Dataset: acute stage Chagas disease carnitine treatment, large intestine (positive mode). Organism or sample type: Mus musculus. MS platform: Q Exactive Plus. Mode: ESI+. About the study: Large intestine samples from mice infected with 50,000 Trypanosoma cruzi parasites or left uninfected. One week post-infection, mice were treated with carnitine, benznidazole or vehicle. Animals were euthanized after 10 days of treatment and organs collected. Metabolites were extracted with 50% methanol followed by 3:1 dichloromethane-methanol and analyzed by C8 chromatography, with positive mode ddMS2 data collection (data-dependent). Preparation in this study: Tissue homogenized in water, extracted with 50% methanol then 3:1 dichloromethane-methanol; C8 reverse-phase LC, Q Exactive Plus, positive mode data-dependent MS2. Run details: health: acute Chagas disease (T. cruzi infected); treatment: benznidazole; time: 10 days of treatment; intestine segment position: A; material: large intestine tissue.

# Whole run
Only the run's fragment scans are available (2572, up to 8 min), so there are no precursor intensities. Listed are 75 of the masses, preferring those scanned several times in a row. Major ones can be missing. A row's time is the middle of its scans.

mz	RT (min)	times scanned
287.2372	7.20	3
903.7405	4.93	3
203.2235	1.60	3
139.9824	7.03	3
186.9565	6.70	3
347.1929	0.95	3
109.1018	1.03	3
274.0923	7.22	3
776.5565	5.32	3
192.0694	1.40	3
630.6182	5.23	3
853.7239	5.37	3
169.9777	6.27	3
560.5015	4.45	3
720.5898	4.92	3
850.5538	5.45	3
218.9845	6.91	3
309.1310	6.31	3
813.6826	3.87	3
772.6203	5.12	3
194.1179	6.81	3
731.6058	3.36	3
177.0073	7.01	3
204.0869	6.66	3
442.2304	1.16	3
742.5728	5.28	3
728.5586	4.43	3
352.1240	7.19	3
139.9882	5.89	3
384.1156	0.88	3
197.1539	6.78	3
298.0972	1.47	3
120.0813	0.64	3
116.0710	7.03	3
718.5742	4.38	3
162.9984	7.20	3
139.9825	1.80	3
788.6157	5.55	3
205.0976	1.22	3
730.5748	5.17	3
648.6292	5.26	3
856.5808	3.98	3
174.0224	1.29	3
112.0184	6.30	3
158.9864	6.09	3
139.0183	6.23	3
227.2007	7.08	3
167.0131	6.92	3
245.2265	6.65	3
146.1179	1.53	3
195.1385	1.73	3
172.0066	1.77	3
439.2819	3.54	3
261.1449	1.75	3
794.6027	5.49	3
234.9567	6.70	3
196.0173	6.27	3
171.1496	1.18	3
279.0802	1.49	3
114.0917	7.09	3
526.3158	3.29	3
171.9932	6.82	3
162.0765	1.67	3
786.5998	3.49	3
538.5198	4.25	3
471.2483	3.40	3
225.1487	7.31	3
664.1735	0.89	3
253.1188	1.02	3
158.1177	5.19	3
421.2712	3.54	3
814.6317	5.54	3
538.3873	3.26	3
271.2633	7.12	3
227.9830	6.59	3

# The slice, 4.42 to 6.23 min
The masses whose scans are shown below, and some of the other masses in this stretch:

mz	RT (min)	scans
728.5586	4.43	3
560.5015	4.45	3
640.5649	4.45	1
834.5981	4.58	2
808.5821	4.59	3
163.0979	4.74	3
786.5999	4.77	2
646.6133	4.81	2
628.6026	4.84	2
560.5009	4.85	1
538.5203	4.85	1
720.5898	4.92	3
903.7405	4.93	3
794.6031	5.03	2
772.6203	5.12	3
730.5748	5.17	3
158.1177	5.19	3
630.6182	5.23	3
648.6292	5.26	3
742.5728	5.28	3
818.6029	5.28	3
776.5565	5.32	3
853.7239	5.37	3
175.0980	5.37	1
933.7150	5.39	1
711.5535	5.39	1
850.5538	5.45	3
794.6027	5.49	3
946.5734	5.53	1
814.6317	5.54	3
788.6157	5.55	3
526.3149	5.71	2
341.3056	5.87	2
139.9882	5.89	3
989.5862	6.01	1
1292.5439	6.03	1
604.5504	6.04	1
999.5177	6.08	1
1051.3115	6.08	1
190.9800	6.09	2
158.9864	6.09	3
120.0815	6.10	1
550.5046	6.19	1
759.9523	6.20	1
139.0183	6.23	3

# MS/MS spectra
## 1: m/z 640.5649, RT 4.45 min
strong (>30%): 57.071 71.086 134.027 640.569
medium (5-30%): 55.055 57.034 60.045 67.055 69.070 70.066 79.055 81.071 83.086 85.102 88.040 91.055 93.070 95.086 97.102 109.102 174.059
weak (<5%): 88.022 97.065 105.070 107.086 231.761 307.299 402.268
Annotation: Likely the lipid Cer 40:3;O2 (C40H75NO3, [M+Na]+). Another ion of the same compound would help confirm this.
Assigned peaks: 55.055 = C4H7+; 57.034 = C3H5O+; 57.071 = C4H9+; 60.045 = C2H6NO+; 67.055 = C5H7+; 69.070 = C5H9+; 70.066 = C4H8N+; 71.086 = C5H11+; 79.055 = C6H7+; 81.071 = C6H9+; 83.086 = C6H11+; 85.102 = C6H13+; 88.040 = C3H6NO2+; 91.055 = C7H7+; 93.070 = C7H9+; 95.086 = C7H11+; 97.065 = C6H9O+; 97.102 = C7H13+; 105.070 = C8H9+; 107.086 = C8H11+; 109.102 = C8H13+; 307.299 = C21H39O+; 640.569 = C40H75NNaO3+ precursor

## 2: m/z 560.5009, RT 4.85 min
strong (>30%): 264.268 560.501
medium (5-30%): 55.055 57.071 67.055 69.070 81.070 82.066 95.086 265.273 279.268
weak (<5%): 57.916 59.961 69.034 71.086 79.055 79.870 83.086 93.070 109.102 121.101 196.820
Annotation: Likely the lipid Cer 34:1;O2 (C34H67NO3, [M+Na]+).
Assigned peaks: 55.055 = C4H7+; 57.071 = C4H9+; 67.055 = C5H7+; 69.034 = C4H5O+; 69.070 = C5H9+; 71.086 = C5H11+; 79.055 = C6H7+; 81.070 = C6H9+; 82.066 = C5H8N+; 83.086 = C6H11+; 93.070 = C7H9+; 95.086 = C7H11+; 109.102 = C8H13+; 121.101 = C9H13+; 264.268 = C16H35NNa+; 560.501 = C34H67NNaO3+ precursor

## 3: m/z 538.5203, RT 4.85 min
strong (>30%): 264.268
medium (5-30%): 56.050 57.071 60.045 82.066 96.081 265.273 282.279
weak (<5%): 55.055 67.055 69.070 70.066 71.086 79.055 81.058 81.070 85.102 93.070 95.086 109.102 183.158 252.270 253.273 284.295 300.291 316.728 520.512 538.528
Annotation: Elutes with scan 2, and together they fit one molecule, C34H67NO3, as [M+Na]+ there and [M+H]+ here. [M+H]+ of Cer 18:1;O2/16:0, C34H67NO3 (rule-based lipid annotation). Double-bond positions are not determined.
Assigned peaks: 56.050 = C3H6N+; 57.071 = C4H9+; 60.045 = C2H6NO+; 81.070 = C6H9+; 82.066 = C5H8N+; 96.081 = C6H10N+; 264.268 = C18H34N+; 282.279 = C18H36NO+; 300.291 = C18H38NO2+

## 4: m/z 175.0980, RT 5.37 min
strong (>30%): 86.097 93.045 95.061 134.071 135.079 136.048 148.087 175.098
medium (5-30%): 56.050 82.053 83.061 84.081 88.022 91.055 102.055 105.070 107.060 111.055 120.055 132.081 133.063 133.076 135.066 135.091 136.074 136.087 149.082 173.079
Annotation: Ion formula C9H11N4+; adduct and structure open.
Assigned peaks: 56.050 = C3H6N+ (loss of C6H5N3); 83.061 = C4H7N2+ (loss of C5H4N2); 91.055 = C7H7+ (loss of C2H4N4); 93.045 = C5H5N2+ (loss of C4H6N2); 95.061 = C5H7N2+ (loss of C4H4N2); 107.060 = C6H7N2+ (loss of C3H4N2); 120.055 = C6H6N3+ (loss of C3H5N); 133.063 = C7H7N3+•; 133.076 = C8H9N2+ (loss of CH2N2); 134.071 = C7H8N3+ (loss of C2H3N); 135.066 = C6H7N4+ (loss of C3H4); 135.079 = C7H9N3+•; 135.091 = C8H11N2+ (loss of CN2); 136.074 = C6H8N4+•; 136.087 = C7H10N3+ (loss of C2HN); 148.087 = C8H10N3+ (loss of HCN); 149.082 = C7H9N4+ (loss of C2H2); 175.098 = C9H11N4+ precursor

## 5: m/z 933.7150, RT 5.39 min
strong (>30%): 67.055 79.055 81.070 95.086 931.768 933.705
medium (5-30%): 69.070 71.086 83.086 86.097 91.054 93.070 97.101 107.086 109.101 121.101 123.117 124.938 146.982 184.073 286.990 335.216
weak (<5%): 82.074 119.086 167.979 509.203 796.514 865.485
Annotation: Fragments with one fitting formula: 123.117 C9H15+, 121.101 C9H13+, 119.086 C9H11+, 109.101 C8H13+, 107.086 C8H11+, 97.101 C7H13+, 95.086 C7H11+, 93.070 C7H9+, 91.054 C7H7+, 86.097 C5H12N+, 83.086 C6H11+, 81.070 C6H9+, 79.055 C6H7+, 71.086 C5H11+, 69.070 C5H9+, 67.055 C5H7+.

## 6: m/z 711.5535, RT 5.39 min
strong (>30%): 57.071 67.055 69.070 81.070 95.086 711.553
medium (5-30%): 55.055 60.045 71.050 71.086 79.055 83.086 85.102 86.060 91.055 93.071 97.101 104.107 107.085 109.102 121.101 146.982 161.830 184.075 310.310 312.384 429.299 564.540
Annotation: C43H76NaO6+; most likely C43H76O6 as [M+Na]+. No structure assigned. Class: Glycerolipids.
Assigned peaks: 55.055 = C4H7+; 57.071 = C4H9+; 67.055 = C5H7+; 69.070 = C5H9+; 71.050 = C4H7O+; 71.086 = C5H11+; 79.055 = C6H7+; 81.070 = C6H9+; 83.086 = C6H11+; 85.102 = C6H13+; 91.055 = C7H7+; 93.071 = C7H9+; 95.086 = C7H11+; 97.101 = C7H13+; 107.085 = C8H11+; 109.102 = C8H13+; 121.101 = C9H13+; 711.553 = C43H76NaO6+ precursor

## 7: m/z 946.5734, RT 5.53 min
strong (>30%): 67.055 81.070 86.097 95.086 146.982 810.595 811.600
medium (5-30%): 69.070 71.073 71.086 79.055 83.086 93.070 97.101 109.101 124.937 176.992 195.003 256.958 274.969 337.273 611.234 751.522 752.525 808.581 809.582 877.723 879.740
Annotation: Best ion formula, uncertain: C48H84NO17+.
Assigned peaks: 67.055 = C5H7+; 69.070 = C5H9+; 71.086 = C5H11+; 79.055 = C6H7+; 81.070 = C6H9+; 83.086 = C6H11+; 93.070 = C7H9+; 95.086 = C7H11+; 97.101 = C7H13+; 109.101 = C8H13+; 337.273 = C21H37O3+; 751.522 = C39H75O13+ (loss of C9H9NO4); 809.582 = C46H81O11+ (loss of C2H3NO6)

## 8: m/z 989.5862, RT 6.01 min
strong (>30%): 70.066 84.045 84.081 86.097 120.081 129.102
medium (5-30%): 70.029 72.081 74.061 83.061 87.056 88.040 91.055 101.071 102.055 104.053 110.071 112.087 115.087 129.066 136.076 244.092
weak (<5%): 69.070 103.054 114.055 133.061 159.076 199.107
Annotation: Fragments with one fitting formula: 129.066 C5H9N2O2+, 120.081 C8H10N+, 115.087 C5H11N2O+, 112.087 C5H10N3+, 110.071 C5H8N3+, 102.055 C4H8NO2+, 101.071 C4H9N2O+, 91.055 C7H7+, 88.040 C3H6NO2+, 87.056 C3H7N2O+, 86.097 C5H12N+, 84.081 C5H10N+, 84.045 C4H6NO+, 83.061 C4H7N2+, 74.061 C3H8NO+, 72.081 C4H10N+, 70.066 C4H8N+, 70.029 C3H4NO+.

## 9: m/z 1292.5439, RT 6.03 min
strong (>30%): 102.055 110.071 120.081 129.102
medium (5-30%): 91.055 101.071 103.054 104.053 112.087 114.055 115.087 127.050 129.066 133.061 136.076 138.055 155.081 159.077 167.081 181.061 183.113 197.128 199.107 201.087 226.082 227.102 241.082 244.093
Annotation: Fragments with one fitting formula: 159.077 C6H11N2O3+, 138.055 C7H8NO2+, 129.066 C5H9N2O2+, 127.050 C5H7N2O2+, 120.081 C8H10N+, 115.087 C5H11N2O+, 114.055 C5H8NO2+, 112.087 C5H10N3+, 110.071 C5H8N3+, 103.054 C8H7+, 102.055 C4H8NO2+, 101.071 C4H9N2O+, 91.055 C7H7+.

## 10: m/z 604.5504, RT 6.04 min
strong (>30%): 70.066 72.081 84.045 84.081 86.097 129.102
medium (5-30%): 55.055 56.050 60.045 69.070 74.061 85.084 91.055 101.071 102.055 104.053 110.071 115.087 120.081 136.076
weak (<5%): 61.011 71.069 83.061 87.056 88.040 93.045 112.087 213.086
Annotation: Tentative formulas, best first: C35H74NO6+ 0.56. Under C35H74NO6+: assigned product ions: 91.055 C7H7+, 69.070 C5H9+, 55.055 C4H7+.

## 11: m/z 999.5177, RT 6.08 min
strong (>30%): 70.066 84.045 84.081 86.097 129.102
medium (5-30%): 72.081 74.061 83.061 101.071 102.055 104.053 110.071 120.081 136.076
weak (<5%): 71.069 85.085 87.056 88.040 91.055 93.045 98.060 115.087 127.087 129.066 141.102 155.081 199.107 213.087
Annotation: Fragments with one fitting formula: 120.081 C8H10N+, 110.071 C5H8N3+, 102.055 C4H8NO2+, 101.071 C4H9N2O+, 86.097 C5H12N+, 84.081 C5H10N+, 84.045 C4H6NO+, 83.061 C4H7N2+, 74.061 C3H8NO+, 72.081 C4H10N+, 70.066 C4H8N+.

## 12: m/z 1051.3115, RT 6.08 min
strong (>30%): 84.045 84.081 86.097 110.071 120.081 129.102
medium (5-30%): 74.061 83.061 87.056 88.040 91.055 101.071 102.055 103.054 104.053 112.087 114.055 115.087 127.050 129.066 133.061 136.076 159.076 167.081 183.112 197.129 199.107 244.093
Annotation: Fragments with one fitting formula: 159.076 C6H11N2O3+, 129.066 C5H9N2O2+, 127.050 C5H7N2O2+, 120.081 C8H10N+, 115.087 C5H11N2O+, 114.055 C5H8NO2+, 112.087 C5H10N3+, 110.071 C5H8N3+, 103.054 C8H7+, 102.055 C4H8NO2+, 101.071 C4H9N2O+, 91.055 C7H7+, 88.040 C3H6NO2+, 87.056 C3H7N2O+, 86.097 C5H12N+, 84.081 C5H10N+, 84.045 C4H6NO+, 83.061 C4H7N2+, 74.061 C3H8NO+.

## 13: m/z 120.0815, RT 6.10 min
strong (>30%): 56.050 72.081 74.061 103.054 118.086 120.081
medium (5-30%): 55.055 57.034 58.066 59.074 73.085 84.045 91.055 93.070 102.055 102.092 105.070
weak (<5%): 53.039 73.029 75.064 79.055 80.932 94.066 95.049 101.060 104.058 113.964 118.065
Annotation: Ion formula C8H10N+; adduct and structure open.

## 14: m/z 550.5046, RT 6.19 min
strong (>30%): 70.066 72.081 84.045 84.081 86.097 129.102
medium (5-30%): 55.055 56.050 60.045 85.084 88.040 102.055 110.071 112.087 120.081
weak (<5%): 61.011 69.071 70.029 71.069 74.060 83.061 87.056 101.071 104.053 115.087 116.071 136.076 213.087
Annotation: Fragments with one fitting formula: 120.081 C8H10N+, 112.087 C5H10N3+, 110.071 C5H8N3+, 102.055 C4H8NO2+, 88.040 C3H6NO2+, 86.097 C5H12N+, 84.081 C5H10N+, 84.045 C4H6NO+, 72.081 C4H10N+, 70.066 C4H8N+, 60.045 C2H6NO+, 56.050 C3H6N+, 55.055 C4H7+.

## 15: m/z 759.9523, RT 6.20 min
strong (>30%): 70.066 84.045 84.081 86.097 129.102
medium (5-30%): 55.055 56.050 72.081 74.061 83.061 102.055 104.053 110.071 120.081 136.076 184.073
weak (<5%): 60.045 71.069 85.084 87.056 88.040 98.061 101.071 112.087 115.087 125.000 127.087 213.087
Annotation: Fragments with one fitting formula: 120.081 C8H10N+, 110.071 C5H8N3+, 102.055 C4H8NO2+, 86.097 C5H12N+, 84.081 C5H10N+, 84.045 C4H6NO+, 83.061 C4H7N2+, 74.061 C3H8NO+, 72.081 C4H10N+, 70.066 C4H8N+, 56.050 C3H6N+, 55.055 C4H7+.

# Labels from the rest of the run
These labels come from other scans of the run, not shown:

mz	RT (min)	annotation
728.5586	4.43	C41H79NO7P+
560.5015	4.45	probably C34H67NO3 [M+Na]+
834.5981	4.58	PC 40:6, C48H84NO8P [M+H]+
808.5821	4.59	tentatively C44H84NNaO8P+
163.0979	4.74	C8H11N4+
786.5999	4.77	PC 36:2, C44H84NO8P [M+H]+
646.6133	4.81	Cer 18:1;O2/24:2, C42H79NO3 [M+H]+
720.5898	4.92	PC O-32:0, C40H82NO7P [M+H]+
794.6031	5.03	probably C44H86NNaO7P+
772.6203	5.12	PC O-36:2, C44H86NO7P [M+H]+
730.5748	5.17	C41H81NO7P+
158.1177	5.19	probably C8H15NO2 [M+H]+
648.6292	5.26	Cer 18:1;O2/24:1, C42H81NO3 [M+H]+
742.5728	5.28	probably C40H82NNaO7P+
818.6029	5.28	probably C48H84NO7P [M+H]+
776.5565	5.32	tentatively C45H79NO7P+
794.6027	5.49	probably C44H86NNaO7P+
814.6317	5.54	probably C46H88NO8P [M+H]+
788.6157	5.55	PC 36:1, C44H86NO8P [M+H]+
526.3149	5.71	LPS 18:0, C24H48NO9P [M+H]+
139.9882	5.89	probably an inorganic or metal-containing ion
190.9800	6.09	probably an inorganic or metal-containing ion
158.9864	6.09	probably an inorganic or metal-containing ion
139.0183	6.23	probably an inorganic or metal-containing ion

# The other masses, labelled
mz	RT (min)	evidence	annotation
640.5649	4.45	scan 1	likely Cer 40:3;O2, C40H75NO3 [M+Na]+
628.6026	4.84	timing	probably [M+H-H2O]+ of the molecule that gives 646.6133 (Cer 18:1;O2/24:2)
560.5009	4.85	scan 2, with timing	probably [M+Na]+ of the molecule that gives 538.5203 (Cer 18:1;O2/16:0)
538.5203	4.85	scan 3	Cer 18:1;O2/16:0, C34H67NO3 [M+H]+
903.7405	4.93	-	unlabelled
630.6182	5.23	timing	probably [M+H-H2O]+ of the molecule that gives 648.6292 (Cer 18:1;O2/24:1)
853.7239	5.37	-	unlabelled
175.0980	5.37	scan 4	C9H11N4+
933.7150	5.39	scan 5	unlabelled
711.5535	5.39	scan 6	probably C43H76O6 [M+Na]+
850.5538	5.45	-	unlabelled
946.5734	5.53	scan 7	tentatively C48H84NO17+
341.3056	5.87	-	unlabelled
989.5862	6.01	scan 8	unlabelled
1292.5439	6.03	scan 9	unlabelled
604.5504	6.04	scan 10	unlabelled
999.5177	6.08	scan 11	unlabelled
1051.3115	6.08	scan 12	unlabelled
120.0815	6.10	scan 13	probably C8H10N+
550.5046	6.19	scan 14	unlabelled
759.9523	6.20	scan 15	unlabelled

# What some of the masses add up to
- At 4.81 min, 2 masses probably come from one molecule, Cer 18:1;O2/24:2 (C42H79NO3): 646.6133 [M+H]+ and 628.6026 [M+H-H2O]+.
- At 4.85 min, 2 masses probably come from one molecule, Cer 18:1;O2/16:0 (C34H67NO3): 538.5203 [M+H]+ and 560.5009 [M+Na]+.
- At 5.26 min, 2 masses probably come from one molecule, Cer 18:1;O2/24:1 (C42H81NO3): 648.6292 [M+H]+ and 630.6182 [M+H-H2O]+.